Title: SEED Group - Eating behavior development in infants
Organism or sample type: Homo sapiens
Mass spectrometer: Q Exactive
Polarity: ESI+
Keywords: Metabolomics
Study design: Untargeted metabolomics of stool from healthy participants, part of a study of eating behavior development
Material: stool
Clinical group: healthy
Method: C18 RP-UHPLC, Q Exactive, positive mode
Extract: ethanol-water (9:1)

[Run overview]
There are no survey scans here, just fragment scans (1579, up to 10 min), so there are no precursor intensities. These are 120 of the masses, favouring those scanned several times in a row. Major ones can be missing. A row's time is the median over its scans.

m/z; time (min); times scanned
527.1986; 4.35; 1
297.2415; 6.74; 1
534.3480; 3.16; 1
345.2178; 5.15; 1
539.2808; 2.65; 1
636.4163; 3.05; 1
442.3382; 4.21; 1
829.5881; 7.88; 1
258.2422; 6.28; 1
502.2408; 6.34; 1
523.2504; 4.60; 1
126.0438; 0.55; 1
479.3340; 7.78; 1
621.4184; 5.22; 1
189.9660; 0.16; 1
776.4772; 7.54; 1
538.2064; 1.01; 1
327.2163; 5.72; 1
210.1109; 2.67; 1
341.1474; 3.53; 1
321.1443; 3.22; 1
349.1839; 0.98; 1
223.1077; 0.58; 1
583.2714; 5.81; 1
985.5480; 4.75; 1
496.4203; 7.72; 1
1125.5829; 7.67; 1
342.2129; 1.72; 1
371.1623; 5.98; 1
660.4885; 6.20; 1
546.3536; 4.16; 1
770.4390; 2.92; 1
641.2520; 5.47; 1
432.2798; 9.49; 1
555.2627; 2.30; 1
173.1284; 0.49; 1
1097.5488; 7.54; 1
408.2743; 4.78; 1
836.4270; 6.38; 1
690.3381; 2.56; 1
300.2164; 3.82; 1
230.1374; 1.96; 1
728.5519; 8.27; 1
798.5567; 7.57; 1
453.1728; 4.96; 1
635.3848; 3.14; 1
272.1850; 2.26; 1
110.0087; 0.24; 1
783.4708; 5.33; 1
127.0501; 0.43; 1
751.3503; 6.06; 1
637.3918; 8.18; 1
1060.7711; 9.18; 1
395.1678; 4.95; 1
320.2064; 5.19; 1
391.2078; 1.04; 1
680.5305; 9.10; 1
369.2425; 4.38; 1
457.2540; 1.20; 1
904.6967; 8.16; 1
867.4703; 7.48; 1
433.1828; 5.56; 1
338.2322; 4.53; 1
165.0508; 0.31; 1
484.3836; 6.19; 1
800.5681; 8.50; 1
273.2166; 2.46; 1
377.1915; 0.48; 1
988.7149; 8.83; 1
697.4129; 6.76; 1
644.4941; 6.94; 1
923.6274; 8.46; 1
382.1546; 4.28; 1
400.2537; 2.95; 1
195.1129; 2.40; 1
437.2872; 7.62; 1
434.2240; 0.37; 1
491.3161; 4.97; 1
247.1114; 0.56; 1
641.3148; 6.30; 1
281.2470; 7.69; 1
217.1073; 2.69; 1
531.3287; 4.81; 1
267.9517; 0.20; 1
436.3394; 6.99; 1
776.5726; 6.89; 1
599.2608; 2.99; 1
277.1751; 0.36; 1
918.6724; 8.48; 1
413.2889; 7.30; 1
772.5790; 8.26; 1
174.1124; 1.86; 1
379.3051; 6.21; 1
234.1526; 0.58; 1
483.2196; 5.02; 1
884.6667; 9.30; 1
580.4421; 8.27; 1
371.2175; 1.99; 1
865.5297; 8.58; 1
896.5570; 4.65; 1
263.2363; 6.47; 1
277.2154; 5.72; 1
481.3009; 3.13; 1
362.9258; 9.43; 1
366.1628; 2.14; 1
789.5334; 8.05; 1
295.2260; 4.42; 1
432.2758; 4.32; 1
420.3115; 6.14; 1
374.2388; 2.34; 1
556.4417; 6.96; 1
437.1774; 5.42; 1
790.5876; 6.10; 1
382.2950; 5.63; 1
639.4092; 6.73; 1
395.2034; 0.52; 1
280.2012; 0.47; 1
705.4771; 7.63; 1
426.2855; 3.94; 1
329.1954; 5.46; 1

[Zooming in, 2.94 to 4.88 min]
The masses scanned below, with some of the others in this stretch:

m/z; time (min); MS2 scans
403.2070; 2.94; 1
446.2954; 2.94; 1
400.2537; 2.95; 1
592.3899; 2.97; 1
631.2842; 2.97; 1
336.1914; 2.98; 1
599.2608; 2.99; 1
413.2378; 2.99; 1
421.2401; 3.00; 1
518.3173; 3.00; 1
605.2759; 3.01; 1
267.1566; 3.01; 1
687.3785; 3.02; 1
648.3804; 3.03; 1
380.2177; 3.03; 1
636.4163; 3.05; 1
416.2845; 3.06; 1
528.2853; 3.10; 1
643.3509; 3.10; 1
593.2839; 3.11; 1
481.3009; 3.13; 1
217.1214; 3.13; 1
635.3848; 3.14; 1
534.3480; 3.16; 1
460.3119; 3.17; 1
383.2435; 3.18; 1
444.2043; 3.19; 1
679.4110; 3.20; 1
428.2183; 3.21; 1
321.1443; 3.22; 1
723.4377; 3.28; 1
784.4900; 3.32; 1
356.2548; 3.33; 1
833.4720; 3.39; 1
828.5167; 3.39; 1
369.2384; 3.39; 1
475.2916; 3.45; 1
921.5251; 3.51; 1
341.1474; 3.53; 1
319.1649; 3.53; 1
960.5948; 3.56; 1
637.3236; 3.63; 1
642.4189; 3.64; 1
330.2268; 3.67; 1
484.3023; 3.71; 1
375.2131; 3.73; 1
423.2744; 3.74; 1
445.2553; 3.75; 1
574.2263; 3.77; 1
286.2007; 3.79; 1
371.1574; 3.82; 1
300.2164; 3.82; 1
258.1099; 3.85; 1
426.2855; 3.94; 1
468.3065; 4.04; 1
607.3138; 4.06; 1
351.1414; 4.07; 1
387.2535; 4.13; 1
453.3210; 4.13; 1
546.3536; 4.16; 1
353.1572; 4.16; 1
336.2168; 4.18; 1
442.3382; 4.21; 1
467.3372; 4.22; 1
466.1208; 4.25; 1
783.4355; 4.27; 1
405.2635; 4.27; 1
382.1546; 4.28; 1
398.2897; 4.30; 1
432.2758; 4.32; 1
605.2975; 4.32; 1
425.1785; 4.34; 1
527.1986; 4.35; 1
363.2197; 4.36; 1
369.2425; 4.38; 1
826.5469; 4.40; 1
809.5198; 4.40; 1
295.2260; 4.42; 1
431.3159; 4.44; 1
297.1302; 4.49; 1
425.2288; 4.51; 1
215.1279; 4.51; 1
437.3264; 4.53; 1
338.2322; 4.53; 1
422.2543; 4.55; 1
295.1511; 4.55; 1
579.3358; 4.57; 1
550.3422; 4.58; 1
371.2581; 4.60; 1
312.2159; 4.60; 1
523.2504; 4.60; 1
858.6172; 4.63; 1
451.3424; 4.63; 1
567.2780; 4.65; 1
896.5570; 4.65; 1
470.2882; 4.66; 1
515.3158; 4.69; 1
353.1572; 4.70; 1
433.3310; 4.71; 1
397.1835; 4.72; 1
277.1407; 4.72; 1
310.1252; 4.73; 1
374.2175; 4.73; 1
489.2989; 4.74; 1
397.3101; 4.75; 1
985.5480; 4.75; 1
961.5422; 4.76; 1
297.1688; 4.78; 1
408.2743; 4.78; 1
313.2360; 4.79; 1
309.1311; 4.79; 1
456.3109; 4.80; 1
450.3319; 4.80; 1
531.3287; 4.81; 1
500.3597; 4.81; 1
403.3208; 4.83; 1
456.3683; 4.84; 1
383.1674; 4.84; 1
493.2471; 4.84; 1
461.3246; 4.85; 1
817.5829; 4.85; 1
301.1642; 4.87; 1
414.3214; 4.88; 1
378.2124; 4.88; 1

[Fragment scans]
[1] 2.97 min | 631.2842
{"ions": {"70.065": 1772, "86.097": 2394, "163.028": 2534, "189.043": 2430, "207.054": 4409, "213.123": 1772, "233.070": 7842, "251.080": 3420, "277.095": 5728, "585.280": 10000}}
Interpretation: Losses from the precursor: CH2O2 to 585.280. Low-mass fragments fit 86.097 C5H12N+, 70.065 C4H8N+. Possible markers: 86.097 (leucine or isoleucine immonium), 70.065 (proline immonium). No confident formula. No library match.

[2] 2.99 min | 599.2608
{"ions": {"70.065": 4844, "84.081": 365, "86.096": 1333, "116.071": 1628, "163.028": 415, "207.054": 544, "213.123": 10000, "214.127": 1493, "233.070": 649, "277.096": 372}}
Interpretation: Low-mass fragments fit 116.071 C5H10NO2+, 86.096 C5H12N+, 70.065 C4H8N+. Possible markers: 70.065 (proline immonium). No confident formula. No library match.

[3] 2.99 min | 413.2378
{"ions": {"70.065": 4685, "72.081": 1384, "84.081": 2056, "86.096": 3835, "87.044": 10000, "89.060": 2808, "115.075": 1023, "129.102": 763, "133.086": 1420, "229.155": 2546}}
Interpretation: Low-mass fragments fit 89.060 C4H9O2+, 87.044 C4H7O2+, 86.096 C5H12N+, 84.081 C5H10N+, 72.081 C4H10N+, 70.065 C4H8N+. Possible markers: 89.060 (polyethylene glycol unit), 86.096 (leucine or isoleucine immonium), 84.081 (lysine or pipecolate immonium). No confident formula. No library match.

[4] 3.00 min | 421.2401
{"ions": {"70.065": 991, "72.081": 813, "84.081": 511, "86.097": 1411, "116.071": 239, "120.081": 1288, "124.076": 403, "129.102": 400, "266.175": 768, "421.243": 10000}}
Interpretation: Low-mass fragments fit 129.102 C6H13N2O+, 124.076 C7H10NO+, 120.081 C8H10N+, 116.071 C5H10NO2+, 86.097 C5H12N+, 84.081 C5H10N+, 72.081 C4H10N+, 70.065 C4H8N+. Possible markers: 120.081 (phenylalanine immonium), 86.097 (leucine or isoleucine immonium), 84.081 (lysine or pipecolate immonium). Tentative formulas, best first: C16H33N6O7+ 0.18. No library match.

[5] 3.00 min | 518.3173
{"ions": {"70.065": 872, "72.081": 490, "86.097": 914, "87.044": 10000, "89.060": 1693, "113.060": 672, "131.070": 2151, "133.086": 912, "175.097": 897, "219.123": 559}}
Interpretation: Best ion formula, uncertain: C22H48NO12+.
Possible structures for C22H44O12 [M+NH4]+ (probability): COC(=O)CCOCCOCCOCCOCCOCCOCCOCCOCCOCCO (0.21) | none of these (0.79)
Annotated peaks: m/z 87.044 C4H7O2+ | m/z 89.060 C4H9O2+ | m/z 113.060 C6H9O2+ | m/z 131.070 C6H11O3+ | m/z 175.097 C8H15O4+ | m/z 219.123 C10H19O5+

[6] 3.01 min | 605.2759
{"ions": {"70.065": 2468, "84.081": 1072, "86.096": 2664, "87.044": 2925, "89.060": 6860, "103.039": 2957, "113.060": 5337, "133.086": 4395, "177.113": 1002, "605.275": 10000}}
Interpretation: Tentative formulas, best first: C23H45N2O16+ 0.66. Assuming C23H45N2O16+: assigned ions: 177.113 C8H17O4+, 113.060 C6H9O2+, 103.039 C4H7O3+, 89.060 C4H9O2+, 87.044 C4H7O2+, 86.096 C5H12N+, 84.081 C5H10N+, 70.065 C4H8N+. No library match.

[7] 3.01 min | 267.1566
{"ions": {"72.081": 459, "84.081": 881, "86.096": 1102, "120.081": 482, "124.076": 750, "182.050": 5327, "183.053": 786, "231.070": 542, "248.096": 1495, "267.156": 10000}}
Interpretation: Low-mass fragments fit 120.081 C8H10N+, 86.096 C5H12N+, 84.081 C5H10N+, 72.081 C4H10N+. Possible markers: 86.096 (leucine or isoleucine immonium), 84.081 (lysine or pipecolate immonium). No confident formula. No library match.

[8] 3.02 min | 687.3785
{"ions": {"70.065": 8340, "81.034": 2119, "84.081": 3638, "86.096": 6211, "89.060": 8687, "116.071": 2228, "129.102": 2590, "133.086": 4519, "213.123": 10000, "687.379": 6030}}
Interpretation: Low-mass fragments fit 129.102 C6H13N2O+, 116.071 C5H10NO2+, 89.060 C4H9O2+, 86.096 C5H12N+, 84.081 C5H10N+, 81.034 C5H5O+, 70.065 C4H8N+. Possible markers: 89.060 (polyethylene glycol unit), 86.096 (leucine or isoleucine immonium), 84.081 (lysine or pipecolate immonium). No confident formula. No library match.

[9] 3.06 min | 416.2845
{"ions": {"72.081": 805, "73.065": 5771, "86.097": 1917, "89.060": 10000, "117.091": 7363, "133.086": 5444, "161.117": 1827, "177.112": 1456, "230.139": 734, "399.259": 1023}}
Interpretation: Likely 3,6,9,12,15,18,21,24-octaoxahexacosan-1-ol, CCOCCOCCOCCOCCOCCOCCOCCOCCO (C18H38O9, [M+NH4]+).
Possible structures for C18H38O9 [M+NH4]+ (probability): 3,6,9,12,15,18,21,24-octaoxahexacosan-1-ol, CCOCCOCCOCCOCCOCCOCCOCCOCCO (0.73) | none of these (0.27)
Annotated peaks: m/z 73.065 C4H9O+ (*CCOCC) | m/z 89.060 C4H9O2+ | m/z 117.091 C6H13O2+ (*CCOCCOCC) | m/z 161.117 C8H17O3+ (*CCOCCOCCOCC) | m/z 177.112 C8H17O4+ | m/z 399.259 C18H39O9+

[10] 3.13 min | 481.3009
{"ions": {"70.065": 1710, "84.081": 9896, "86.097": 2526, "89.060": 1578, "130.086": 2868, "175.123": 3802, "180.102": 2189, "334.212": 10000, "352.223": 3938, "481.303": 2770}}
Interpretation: Low-mass fragments fit 130.086 C6H12NO2+, 89.060 C4H9O2+, 86.097 C5H12N+, 84.081 C5H10N+, 70.065 C4H8N+. Possible markers: 89.060 (polyethylene glycol unit), 86.097 (leucine or isoleucine immonium), 84.081 (lysine or pipecolate immonium). Tentative formulas, best first: C24H41N4O6+ 0.10. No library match.

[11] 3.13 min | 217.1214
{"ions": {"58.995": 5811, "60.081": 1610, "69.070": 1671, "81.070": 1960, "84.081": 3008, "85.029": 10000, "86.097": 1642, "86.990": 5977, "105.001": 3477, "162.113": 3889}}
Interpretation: Low-mass fragments fit 86.097 C5H12N+, 85.029 C4H5O2+, 84.081 C5H10N+, 81.070 C6H9+, 69.070 C5H9+, 60.081 C3H10N+. Possible markers: 86.097 (leucine or isoleucine immonium), 85.029 (the acylcarnitine marker), 84.081 (lysine or pipecolate immonium). No confident formula. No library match.

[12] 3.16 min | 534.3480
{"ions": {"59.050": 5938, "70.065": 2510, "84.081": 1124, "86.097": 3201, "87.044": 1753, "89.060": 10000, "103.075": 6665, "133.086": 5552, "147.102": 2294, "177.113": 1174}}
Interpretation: Best ion formula, uncertain: C23H52NO12+.
Annotated peaks: m/z 59.050 C3H7O+ | m/z 87.044 C4H7O2+ | m/z 89.060 C4H9O2+ | m/z 103.075 C5H11O2+ | m/z 147.102 C7H15O3+ | m/z 177.113 C8H17O4+

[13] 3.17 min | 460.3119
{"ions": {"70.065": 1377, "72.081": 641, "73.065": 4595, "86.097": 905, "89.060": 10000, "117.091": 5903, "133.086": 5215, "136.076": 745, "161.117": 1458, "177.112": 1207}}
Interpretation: Likely PEG-10EO, CCOCCOCCOCCOCCOCCOCCOCCOCCOCCO (C20H42O10, [M+NH4]+).
Possible structures for C20H42O10 [M+NH4]+ (probability): PEG-10EO, CCOCCOCCOCCOCCOCCOCCOCCOCCOCCO (0.73) | none of these (0.27)
Annotated peaks: m/z 73.065 C4H9O+ (*CCOCC) | m/z 89.060 C4H9O2+ | m/z 117.091 C6H13O2+ (*CCOCCOCC) | m/z 161.117 C8H17O3+ (*CCOCCOCCOCC) | m/z 177.112 C8H17O4+

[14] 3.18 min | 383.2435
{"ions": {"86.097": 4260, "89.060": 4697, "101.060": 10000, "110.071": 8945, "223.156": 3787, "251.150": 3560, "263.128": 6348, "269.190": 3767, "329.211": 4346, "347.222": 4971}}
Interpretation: Losses from the precursor: 2 H2O to 347.222, 3 H2O to 329.211. Low-mass fragments fit 110.071 C5H8N3+, 101.060 C5H9O2+, 89.060 C4H9O2+, 86.097 C5H12N+. Possible markers: 110.071 (histidine immonium), 89.060 (polyethylene glycol unit), 86.097 (leucine or isoleucine immonium). No confident formula. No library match.

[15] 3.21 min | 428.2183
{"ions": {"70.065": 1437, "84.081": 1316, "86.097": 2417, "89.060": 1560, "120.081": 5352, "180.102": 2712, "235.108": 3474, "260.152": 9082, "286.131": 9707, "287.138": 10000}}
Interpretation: Best ion formula, uncertain: C23H30N3O5+.
Annotated peaks: m/z 70.065 C4H8N+ | m/z 84.081 C5H10N+ | m/z 86.097 C5H12N+ | m/z 120.081 C8H10N+ | m/z 180.102 C10H14NO2+ | m/z 235.108 C12H15N2O3+ | m/z 260.152 C15H20N2O2+• | m/z 286.131 C16H18N2O3+• | m/z 287.138 C16H19N2O3+

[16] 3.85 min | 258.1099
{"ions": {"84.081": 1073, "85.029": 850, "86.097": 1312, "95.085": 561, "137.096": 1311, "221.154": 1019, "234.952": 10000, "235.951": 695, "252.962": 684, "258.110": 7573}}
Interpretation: Low-mass fragments fit 137.096 C9H13O+, 95.085 C7H11+, 86.097 C5H12N+, 85.029 C4H5O2+, 84.081 C5H10N+. No confident formula. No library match.

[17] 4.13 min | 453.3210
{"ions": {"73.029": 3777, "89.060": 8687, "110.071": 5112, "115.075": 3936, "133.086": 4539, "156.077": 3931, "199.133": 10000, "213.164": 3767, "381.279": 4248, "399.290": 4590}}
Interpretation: Losses from the precursor: 3 H2O to 399.290. Low-mass fragments fit 115.075 C6H11O2+, 110.071 C5H8N3+, 89.060 C4H9O2+, 73.029 C3H5O2+. Possible markers: 110.071 (histidine immonium), 89.060 (polyethylene glycol unit). No confident formula. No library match.

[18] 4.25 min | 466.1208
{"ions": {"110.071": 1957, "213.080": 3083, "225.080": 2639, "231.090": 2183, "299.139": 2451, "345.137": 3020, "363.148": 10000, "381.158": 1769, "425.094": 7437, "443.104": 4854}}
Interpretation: Low-mass fragments fit 110.071 C5H8N3+. Possible markers: 110.071 (histidine immonium). No confident formula. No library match.

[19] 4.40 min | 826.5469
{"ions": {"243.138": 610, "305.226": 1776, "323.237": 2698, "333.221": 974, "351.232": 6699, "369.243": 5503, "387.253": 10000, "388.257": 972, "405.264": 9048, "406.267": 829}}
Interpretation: [2M+NH4]+ of C24H36O5; a weak lead is 3a-7,12-diketo-cholanic-acid, CC(CCC(=O)O)C1CCC2C3C(=O)CC4CC(O)CCC4(C)C3CC(=O)C12C or something close to it. This ion alone may not settle the call.
Annotated peaks: m/z 243.138 C16H19O2+ | m/z 305.226 C23H29+ | m/z 323.237 C23H31O+ | m/z 333.221 C24H29O+ | m/z 351.232 C24H31O2+ | m/z 369.243 C24H33O3+ | m/z 387.253 C24H35O4+ | m/z 405.264 C24H37O5+

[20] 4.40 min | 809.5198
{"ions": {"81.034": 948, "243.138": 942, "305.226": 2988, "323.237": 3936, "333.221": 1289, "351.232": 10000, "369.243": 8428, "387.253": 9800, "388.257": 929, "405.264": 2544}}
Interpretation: Appears at about the same time as scan 19, and together they fit one molecule, C24H36O5, as [2M+NH4]+ there and [2M+H]+ here. That would make the ion C48H73O10+.
Annotated peaks: m/z 81.034 C5H5O+ | m/z 243.138 C16H19O2+ | m/z 305.226 C23H29+ | m/z 323.237 C23H31O+ | m/z 333.221 C24H29O+ | m/z 351.232 C24H31O2+ | m/z 369.243 C24H33O3+ | m/z 387.253 C24H35O4+ | m/z 405.264 C24H37O5+

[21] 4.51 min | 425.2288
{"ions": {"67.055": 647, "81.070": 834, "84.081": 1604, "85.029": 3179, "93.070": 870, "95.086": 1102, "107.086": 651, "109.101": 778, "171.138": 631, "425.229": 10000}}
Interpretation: Low-mass fragments fit 171.138 C10H19O2+, 109.101 C8H13+, 107.086 C8H11+, 95.086 C7H11+, 93.070 C7H9+, 85.029 C4H5O2+, 84.081 C5H10N+, 81.070 C6H9+, 67.055 C5H7+. Possible markers: 84.081 (lysine or pipecolate immonium). Tentative formulas, best first: C21H33N2O7+ 0.28. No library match.

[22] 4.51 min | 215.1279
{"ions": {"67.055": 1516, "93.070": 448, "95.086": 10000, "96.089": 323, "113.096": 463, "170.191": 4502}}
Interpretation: Likely formula C11H18O4 ([M+H]+, ion C11H19O4+).
Annotated peaks: m/z 67.055 C5H7+ | m/z 93.070 C7H9+ | m/z 95.086 C7H11+ | m/z 113.096 C7H13O+

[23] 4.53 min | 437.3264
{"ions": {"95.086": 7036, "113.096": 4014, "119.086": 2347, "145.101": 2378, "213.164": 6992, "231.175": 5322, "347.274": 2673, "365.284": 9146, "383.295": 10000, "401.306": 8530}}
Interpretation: Level 3: related to the [M+H-H2O]+ ion of 5beta-Bufol, CC(CCCC(C)(O)CO)C1CCC2C3C(O)CC4CC(O)CCC4(C)C3CC(O)C12C, with +O -CH2 (+1.9793 Da). 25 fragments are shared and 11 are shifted. That gives C26H45O5+. The link is tentative.
Annotated peaks: m/z 95.086 C7H11+ | m/z 119.086 C9H11+ | m/z 145.101 C11H13+ | m/z 213.164 C16H21+ | m/z 231.175 C16H23O+ | m/z 365.284 C26H37O+ | m/z 383.295 C26H39O2+ | m/z 401.306 C26H41O3+

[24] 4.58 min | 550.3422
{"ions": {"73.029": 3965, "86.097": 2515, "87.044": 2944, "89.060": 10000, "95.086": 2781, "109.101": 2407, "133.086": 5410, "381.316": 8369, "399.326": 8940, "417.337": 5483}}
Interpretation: Ion formula C27H52NO8S+; adduct and structure open.
Annotated peaks: m/z 73.029 C3H5O2+ | m/z 87.044 C4H7O2+ | m/z 95.086 C7H11+ | m/z 109.101 C8H13+

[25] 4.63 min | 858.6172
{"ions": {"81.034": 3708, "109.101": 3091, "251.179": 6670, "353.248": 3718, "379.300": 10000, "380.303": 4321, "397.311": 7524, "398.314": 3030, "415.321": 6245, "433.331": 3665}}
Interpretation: Low-mass fragments fit 109.101 C8H13+, 81.034 C5H5O+. No confident formula. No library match.

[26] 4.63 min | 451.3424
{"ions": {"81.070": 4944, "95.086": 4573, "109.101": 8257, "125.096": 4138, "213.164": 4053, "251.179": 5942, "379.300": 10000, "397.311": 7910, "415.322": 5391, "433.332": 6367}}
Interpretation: Likely formula C27H46O5 ([M+H]+, ion C27H47O5+).
Annotated peaks: m/z 81.070 C6H9+ | m/z 95.086 C7H11+ | m/z 109.101 C8H13+ | m/z 125.096 C8H13O+ | m/z 213.164 C16H21+ | m/z 379.300 C27H39O+ | m/z 397.311 C27H41O2+ | m/z 415.322 C27H43O3+ | m/z 433.332 C27H45O4+

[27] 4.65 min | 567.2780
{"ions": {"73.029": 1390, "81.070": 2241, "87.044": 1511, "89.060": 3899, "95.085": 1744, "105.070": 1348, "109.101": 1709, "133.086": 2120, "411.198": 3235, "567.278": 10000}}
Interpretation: Low-mass fragments fit 109.101 C8H13+, 105.070 C8H9+, 95.085 C7H11+, 89.060 C4H9O2+, 87.044 C4H7O2+, 81.070 C6H9+, 73.029 C3H5O2+. Possible markers: 89.060 (polyethylene glycol unit). No confident formula. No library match.

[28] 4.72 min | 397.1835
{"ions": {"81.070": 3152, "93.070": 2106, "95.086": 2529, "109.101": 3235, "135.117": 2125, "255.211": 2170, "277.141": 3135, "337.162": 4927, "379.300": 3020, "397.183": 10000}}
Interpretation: Losses from the precursor: C2H4O2 to 337.162. Low-mass fragments fit 135.117 C10H15+, 109.101 C8H13+, 95.086 C7H11+, 93.070 C7H9+, 81.070 C6H9+. No confident formula. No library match.

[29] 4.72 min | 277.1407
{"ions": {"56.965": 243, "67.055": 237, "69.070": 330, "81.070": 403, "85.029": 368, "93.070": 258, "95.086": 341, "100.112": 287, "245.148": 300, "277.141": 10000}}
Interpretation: Low-mass fragments fit 100.112 C6H14N+, 95.086 C7H11+, 93.070 C7H9+, 85.029 C4H5O2+, 81.070 C6H9+, 69.070 C5H9+, 67.055 C5H7+. No confident formula. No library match.

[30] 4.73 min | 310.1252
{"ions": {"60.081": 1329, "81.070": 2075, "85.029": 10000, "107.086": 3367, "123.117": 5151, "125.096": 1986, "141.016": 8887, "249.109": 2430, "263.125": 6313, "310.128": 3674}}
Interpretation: Low-mass fragments fit 125.096 C8H13O+, 123.117 C9H15+, 107.086 C8H11+, 85.029 C4H5O2+, 81.070 C6H9+, 60.081 C3H10N+. Possible markers: 85.029 (the acylcarnitine marker). No confident formula. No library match.

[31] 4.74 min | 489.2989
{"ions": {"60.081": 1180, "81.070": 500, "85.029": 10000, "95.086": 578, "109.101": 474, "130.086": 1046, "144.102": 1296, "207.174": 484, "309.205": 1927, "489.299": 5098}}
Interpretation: Low-mass fragments fit 144.102 C7H14NO2+, 130.086 C6H12NO2+, 95.086 C7H11+, 85.029 C4H5O2+, 81.070 C6H9+, 60.081 C3H10N+. Possible markers: 85.029 (the acylcarnitine marker). Tentative formulas, best first: C24H45N2O6S+ 0.31. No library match.

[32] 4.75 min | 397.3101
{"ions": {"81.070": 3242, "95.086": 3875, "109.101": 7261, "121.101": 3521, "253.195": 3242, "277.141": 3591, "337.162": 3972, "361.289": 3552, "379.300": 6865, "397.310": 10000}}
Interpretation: Losses from the precursor: H2O to 379.300, 2 H2O to 361.289. Low-mass fragments fit 121.101 C9H13+, 109.101 C8H13+, 95.086 C7H11+, 81.070 C6H9+. No confident formula. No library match.

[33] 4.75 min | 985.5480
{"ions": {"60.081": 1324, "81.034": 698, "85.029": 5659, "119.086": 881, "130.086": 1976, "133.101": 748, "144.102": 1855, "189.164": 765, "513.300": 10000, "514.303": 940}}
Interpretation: Low-mass fragments fit 144.102 C7H14NO2+, 130.086 C6H12NO2+, 119.086 C9H11+, 85.029 C4H5O2+, 81.034 C5H5O+, 60.081 C3H10N+. Possible markers: 85.029 (the acylcarnitine marker). No confident formula. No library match.

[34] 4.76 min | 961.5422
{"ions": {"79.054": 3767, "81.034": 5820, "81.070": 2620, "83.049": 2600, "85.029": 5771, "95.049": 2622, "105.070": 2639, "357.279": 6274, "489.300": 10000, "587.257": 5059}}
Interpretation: Low-mass fragments fit 105.070 C8H9+, 95.049 C6H7O+, 85.029 C4H5O2+, 83.049 C5H7O+, 81.070 C6H9+, 81.034 C5H5O+, 79.054 C6H7+. No confident formula. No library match.

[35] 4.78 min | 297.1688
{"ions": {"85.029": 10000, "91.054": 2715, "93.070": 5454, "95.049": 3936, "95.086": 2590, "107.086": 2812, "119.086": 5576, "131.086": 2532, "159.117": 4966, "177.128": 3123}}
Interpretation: Low-mass fragments fit 159.117 C12H15+, 131.086 C10H11+, 119.086 C9H11+, 107.086 C8H11+, 95.086 C7H11+, 95.049 C6H7O+, 93.070 C7H9+, 91.054 C7H7+, 85.029 C4H5O2+. Possible markers: 91.054 (benzyl or tropylium). No confident formula. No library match.

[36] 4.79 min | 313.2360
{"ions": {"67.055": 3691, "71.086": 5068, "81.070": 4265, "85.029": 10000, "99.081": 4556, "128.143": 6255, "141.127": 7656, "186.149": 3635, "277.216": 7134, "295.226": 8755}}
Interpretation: Losses from the precursor: H2O to 295.226, 2 H2O to 277.216. Low-mass fragments fit 141.127 C9H17O+, 128.143 C8H18N+, 99.081 C6H11O+, 85.029 C4H5O2+, 81.070 C6H9+, 71.086 C5H11+, 67.055 C5H7+. No confident formula. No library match.

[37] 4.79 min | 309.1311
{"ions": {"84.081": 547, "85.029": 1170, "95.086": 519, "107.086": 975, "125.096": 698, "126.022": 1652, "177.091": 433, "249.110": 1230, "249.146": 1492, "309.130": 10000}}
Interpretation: Losses from the precursor: C2H4O2 to 249.110. Low-mass fragments fit 125.096 C8H13O+, 107.086 C8H11+, 95.086 C7H11+, 85.029 C4H5O2+, 84.081 C5H10N+. Possible markers: 84.081 (lysine or pipecolate immonium). No confident formula. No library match.

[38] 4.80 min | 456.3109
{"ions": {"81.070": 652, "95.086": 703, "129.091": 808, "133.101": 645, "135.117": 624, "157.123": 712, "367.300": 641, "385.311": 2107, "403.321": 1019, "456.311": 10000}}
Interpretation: Best ion formula, uncertain: C28H42NO4+.
Annotated peaks: m/z 81.070 C6H9+ | m/z 95.086 C7H11+ | m/z 129.091 C7H13O2+ | m/z 135.117 C10H15+ | m/z 157.123 C9H17O2+ | m/z 367.300 C26H39O+ | m/z 385.311 C26H41O2+ | m/z 456.311 C28H42NO4+ precursor

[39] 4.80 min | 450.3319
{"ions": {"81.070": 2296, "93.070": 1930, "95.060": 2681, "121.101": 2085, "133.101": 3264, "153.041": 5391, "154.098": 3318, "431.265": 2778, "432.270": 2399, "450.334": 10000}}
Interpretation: Low-mass fragments fit 121.101 C9H13+, 95.060 C5H7N2+, 93.070 C7H9+, 81.070 C6H9+. No confident formula. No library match.

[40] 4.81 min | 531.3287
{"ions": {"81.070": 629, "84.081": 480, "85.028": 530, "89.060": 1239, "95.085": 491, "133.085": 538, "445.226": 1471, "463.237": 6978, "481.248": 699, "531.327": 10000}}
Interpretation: Ion formula C29H48NaO7+; adduct and structure open. This ion alone may not settle the call.

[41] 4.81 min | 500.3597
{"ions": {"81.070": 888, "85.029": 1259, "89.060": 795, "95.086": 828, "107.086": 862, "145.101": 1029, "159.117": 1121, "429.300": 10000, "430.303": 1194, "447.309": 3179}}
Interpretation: Ion formula C27H50NO7+; adduct and structure open.
Annotated peaks: m/z 81.070 C6H9+ | m/z 85.029 C4H5O2+ | m/z 95.086 C7H11+ | m/z 107.086 C8H11+ | m/z 145.101 C11H13+ | m/z 159.117 C12H15+ | m/z 429.300 C27H41O4+ | m/z 447.309 C27H43O5+

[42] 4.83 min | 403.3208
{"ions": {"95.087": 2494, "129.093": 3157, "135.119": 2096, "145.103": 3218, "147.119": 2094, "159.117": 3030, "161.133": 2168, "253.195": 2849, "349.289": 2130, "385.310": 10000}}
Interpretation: Ion formula C26H43O3+; adduct and structure open. A better scan would help confirm this.

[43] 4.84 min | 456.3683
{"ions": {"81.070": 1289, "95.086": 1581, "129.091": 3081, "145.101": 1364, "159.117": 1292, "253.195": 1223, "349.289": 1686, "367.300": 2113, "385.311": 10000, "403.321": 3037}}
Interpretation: [M+NH4]+ of C26H46O5; a weak lead is CC(O)C(O)CCC(C)C1CCC2C3C(O)CC4CC(O)CCC4(C)C3CC(O)C12C or something close to it.
Possible structures for C26H46O5 [M+NH4]+ (probability): CC(O)C(O)CCC(C)C1CCC2C3C(O)CC4CC(O)CCC4(C)C3CC(O)C12C (0.22) | CC(CCC(O)CCO)C1CCC2C3C(O)CC4CC(O)CCC4(C)C3CC(O)C12C (0.13) | none of these (0.65)
Annotated peaks: m/z 81.070 C6H9+ | m/z 95.086 C7H11+ | m/z 129.091 C7H13O2+ | m/z 145.101 C11H13+ | m/z 159.117 C12H15+ | m/z 367.300 C26H39O+ | m/z 385.311 C26H41O2+ | m/z 403.321 C26H43O3+

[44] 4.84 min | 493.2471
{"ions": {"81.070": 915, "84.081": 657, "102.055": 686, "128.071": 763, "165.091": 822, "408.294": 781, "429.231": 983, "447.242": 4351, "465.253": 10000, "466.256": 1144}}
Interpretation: Losses from the precursor: CO to 465.253, CH2O2 to 447.242. Low-mass fragments fit 128.071 C6H10NO2+, 102.055 C4H8NO2+, 84.081 C5H10N+, 81.070 C6H9+. Tentative formulas, best first: C24H37N4O5S+ 0.30; C32H33N2O3+ 0.20. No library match.

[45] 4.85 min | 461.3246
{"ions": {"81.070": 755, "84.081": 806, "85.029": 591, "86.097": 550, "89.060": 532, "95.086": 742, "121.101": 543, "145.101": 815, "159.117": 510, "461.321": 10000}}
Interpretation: Appears at about the same time as scan 43, and together they fit one molecule, C26H46O5, as [M+NH4]+ there and [M+Na]+ here. Going by this scan only: Formula C23H41NO7 ([M+NH4]+), rings plus double bonds: 4. No structure assigned.
Annotated peaks: m/z 81.070 C6H9+ | m/z 84.081 C5H10N+ | m/z 85.029 C4H5O2+ | m/z 86.097 C5H12N+ | m/z 89.060 C4H9O2+ | m/z 95.086 C7H11+ | m/z 121.101 C9H13+ | m/z 145.101 C11H13+ | m/z 159.117 C12H15+ | m/z 461.321 C23H45N2O7+ precursor

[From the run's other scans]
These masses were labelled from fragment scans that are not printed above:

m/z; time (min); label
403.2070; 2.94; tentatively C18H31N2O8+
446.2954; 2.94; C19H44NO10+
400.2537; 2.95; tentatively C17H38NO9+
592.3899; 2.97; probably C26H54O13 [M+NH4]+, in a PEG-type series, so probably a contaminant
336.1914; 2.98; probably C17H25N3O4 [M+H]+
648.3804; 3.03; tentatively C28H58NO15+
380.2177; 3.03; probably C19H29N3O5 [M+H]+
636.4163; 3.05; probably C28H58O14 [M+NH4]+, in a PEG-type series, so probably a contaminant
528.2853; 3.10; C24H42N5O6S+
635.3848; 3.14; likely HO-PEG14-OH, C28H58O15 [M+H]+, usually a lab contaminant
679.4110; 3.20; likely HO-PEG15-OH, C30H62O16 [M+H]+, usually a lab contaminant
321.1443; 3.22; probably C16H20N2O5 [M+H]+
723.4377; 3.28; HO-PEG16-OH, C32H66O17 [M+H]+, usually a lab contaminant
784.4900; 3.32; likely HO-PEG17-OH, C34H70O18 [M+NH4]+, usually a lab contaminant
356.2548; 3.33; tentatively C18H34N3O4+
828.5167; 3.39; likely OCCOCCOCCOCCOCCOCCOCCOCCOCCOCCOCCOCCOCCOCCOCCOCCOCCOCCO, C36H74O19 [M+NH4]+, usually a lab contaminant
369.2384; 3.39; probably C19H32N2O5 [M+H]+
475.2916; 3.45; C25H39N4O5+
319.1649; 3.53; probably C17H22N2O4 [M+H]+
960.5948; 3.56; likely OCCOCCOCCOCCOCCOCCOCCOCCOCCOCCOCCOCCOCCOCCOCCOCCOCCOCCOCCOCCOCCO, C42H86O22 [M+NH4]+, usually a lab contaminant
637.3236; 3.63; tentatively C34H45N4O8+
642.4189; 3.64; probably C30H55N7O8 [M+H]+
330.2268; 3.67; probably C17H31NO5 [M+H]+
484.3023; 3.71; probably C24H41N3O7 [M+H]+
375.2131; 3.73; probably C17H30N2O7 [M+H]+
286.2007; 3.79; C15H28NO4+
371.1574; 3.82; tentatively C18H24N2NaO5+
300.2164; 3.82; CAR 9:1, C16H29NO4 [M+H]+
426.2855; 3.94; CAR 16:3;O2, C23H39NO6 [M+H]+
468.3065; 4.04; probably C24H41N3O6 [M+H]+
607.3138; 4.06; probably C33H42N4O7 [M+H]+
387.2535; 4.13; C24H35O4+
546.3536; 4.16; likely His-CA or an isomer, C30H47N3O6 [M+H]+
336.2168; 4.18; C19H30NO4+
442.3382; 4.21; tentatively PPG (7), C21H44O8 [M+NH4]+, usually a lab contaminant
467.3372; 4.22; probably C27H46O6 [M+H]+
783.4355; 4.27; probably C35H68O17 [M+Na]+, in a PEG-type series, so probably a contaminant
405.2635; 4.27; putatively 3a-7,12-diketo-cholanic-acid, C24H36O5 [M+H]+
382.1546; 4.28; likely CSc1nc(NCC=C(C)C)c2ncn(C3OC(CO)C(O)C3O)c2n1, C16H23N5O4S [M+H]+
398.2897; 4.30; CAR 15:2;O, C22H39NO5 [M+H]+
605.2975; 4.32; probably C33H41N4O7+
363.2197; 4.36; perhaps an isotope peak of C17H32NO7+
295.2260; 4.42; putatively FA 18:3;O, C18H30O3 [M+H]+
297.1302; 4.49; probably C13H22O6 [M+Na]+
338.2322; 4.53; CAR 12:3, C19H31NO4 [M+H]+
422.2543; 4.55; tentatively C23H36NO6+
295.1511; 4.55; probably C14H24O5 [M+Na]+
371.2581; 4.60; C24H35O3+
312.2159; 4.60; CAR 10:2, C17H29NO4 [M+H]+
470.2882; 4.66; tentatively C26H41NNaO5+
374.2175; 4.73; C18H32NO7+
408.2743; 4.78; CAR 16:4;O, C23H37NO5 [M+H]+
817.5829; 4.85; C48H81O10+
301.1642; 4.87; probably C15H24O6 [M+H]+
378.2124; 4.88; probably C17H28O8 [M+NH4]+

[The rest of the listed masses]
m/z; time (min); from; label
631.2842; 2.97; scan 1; unlabelled
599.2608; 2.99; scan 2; unlabelled
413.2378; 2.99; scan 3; unlabelled
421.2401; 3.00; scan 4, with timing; probably [M+Na]+ of the molecule that gives 416.2845 (likely 3,6,9,12,15,18,21,24-octaoxahexacosan-1-ol), usually a lab contaminant
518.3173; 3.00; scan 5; tentatively C22H48NO12+
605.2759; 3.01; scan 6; unlabelled
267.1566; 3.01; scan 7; unlabelled
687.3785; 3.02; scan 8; unlabelled
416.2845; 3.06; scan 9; likely 3,6,9,12,15,18,21,24-octaoxahexacosan-1-ol, C18H38O9 [M+NH4]+, usually a lab contaminant
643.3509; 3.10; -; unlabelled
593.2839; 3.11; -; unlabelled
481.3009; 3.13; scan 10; unlabelled
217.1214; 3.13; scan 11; unlabelled
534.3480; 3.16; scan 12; tentatively C23H52NO12+
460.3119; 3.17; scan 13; likely PEG-10EO, C20H42O10 [M+NH4]+, usually a lab contaminant
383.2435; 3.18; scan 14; unlabelled
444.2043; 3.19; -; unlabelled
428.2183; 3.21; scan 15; tentatively C23H30N3O5+
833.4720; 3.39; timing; probably [M+Na]+ of the molecule that gives 828.5167 (C36H74O19), usually a lab contaminant
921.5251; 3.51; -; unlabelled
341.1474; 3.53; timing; probably [M+Na]+ of the molecule that gives 319.1649 (C17H22N2O4)
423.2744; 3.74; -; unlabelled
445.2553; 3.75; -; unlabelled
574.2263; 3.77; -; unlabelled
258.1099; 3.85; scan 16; unlabelled
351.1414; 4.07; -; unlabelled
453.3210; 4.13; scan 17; unlabelled
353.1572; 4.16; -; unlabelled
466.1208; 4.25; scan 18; unlabelled
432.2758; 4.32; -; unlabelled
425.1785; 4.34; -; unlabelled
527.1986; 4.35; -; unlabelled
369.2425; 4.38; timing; probably [M+H-2H2O]+ of the molecule that gives 826.5469 (tentatively 3a-7,12-diketo-cholanic-acid or an isomer)
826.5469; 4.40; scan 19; tentatively 3a-7,12-diketo-cholanic-acid or an isomer, C24H36O5 [2M+NH4]+
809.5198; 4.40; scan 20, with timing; probably [2M+H]+ of the molecule that gives 826.5469 (tentatively 3a-7,12-diketo-cholanic-acid or an isomer)
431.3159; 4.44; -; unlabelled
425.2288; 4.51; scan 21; unlabelled
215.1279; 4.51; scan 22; probably C11H18O4 [M+H]+
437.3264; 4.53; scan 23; C26H45O5+
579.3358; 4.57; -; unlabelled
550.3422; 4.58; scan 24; C27H52NO8S+
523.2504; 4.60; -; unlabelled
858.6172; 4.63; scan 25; unlabelled
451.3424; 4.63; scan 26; probably C27H46O5 [M+H]+
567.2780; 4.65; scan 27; unlabelled
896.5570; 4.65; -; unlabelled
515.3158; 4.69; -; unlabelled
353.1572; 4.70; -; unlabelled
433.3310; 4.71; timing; probably [M+H-H2O]+ of the molecule that gives 451.3424 (C27H46O5)
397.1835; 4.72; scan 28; unlabelled
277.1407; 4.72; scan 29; unlabelled
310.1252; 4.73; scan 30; unlabelled
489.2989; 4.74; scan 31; unlabelled
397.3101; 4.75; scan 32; unlabelled
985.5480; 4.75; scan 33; unlabelled
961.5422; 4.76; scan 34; unlabelled
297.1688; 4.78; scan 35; unlabelled
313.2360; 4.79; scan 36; unlabelled
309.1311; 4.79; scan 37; unlabelled
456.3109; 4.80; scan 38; tentatively C28H42NO4+
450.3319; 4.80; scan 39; unlabelled
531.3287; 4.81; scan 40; probably C29H48NaO7+
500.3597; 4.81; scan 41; C27H50NO7+
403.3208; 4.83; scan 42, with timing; probably [M+H-2H2O]+ of the molecule that gives 456.3683 (C26H46O5)
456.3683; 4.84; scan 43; tentatively CC(O)C(O)CCC(C)C1CCC2C3C(O)CC4CC(O)CCC4(C)C3CC(O)C12C or an isomer, C26H46O5 [M+NH4]+
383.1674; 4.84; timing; probably [M+Na]+ of the molecule that gives 378.2124 (C17H28O8)
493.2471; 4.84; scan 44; unlabelled
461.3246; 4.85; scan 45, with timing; probably C23H41NO7 [M+NH4]+, though it may just be [M+Na]+ of the molecule that gives 456.3683 (C26H46O5)
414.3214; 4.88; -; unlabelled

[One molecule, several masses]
- At 3.06 min, 2 masses probably come from one molecule, likely 3,6,9,12,15,18,21,24-octaoxahexacosan-1-ol (C18H38O9), usually a lab contaminant: 416.2845 [M+NH4]+ and 421.2401 [M+Na]+.
- At 3.39 min, 2 masses probably come from one molecule, likely OCCOCCOCCOCCOCCOCCOCCOCCOCCOCCOCCOCCOCCOCCOCCOCCOCCOCCO (C36H74O19), usually a lab contaminant: 828.5167 [M+NH4]+ and 833.4720 [M+Na]+.
- At 3.53 min, 2 masses probably come from one molecule, C17H22N2O4: 319.1649 [M+H]+ and 341.1474 [M+Na]+.
- At 4.40 min, 3 masses probably come from one molecule, tentatively 3a-7,12-diketo-cholanic-acid or an isomer (C24H36O5): 826.5469 [2M+NH4]+, 369.2425 [M+H-2H2O]+ and 809.5198 [2M+H]+.
- At 4.63 min, 2 masses probably come from one molecule, C27H46O5: 451.3424 [M+H]+ and 433.3310 [M+H-H2O]+.
- At 4.84 min, 2 masses probably come from one molecule, tentatively CC(O)C(O)CCC(C)C1CCC2C3C(O)CC4CC(O)CCC4(C)C3CC(O)C12C or an isomer (C26H46O5): 456.3683 [M+NH4]+ and 403.3208 [M+H-2H2O]+.
- At 4.88 min, 2 masses probably come from one molecule, C17H28O8: 378.2124 [M+NH4]+ and 383.1674 [M+Na]+.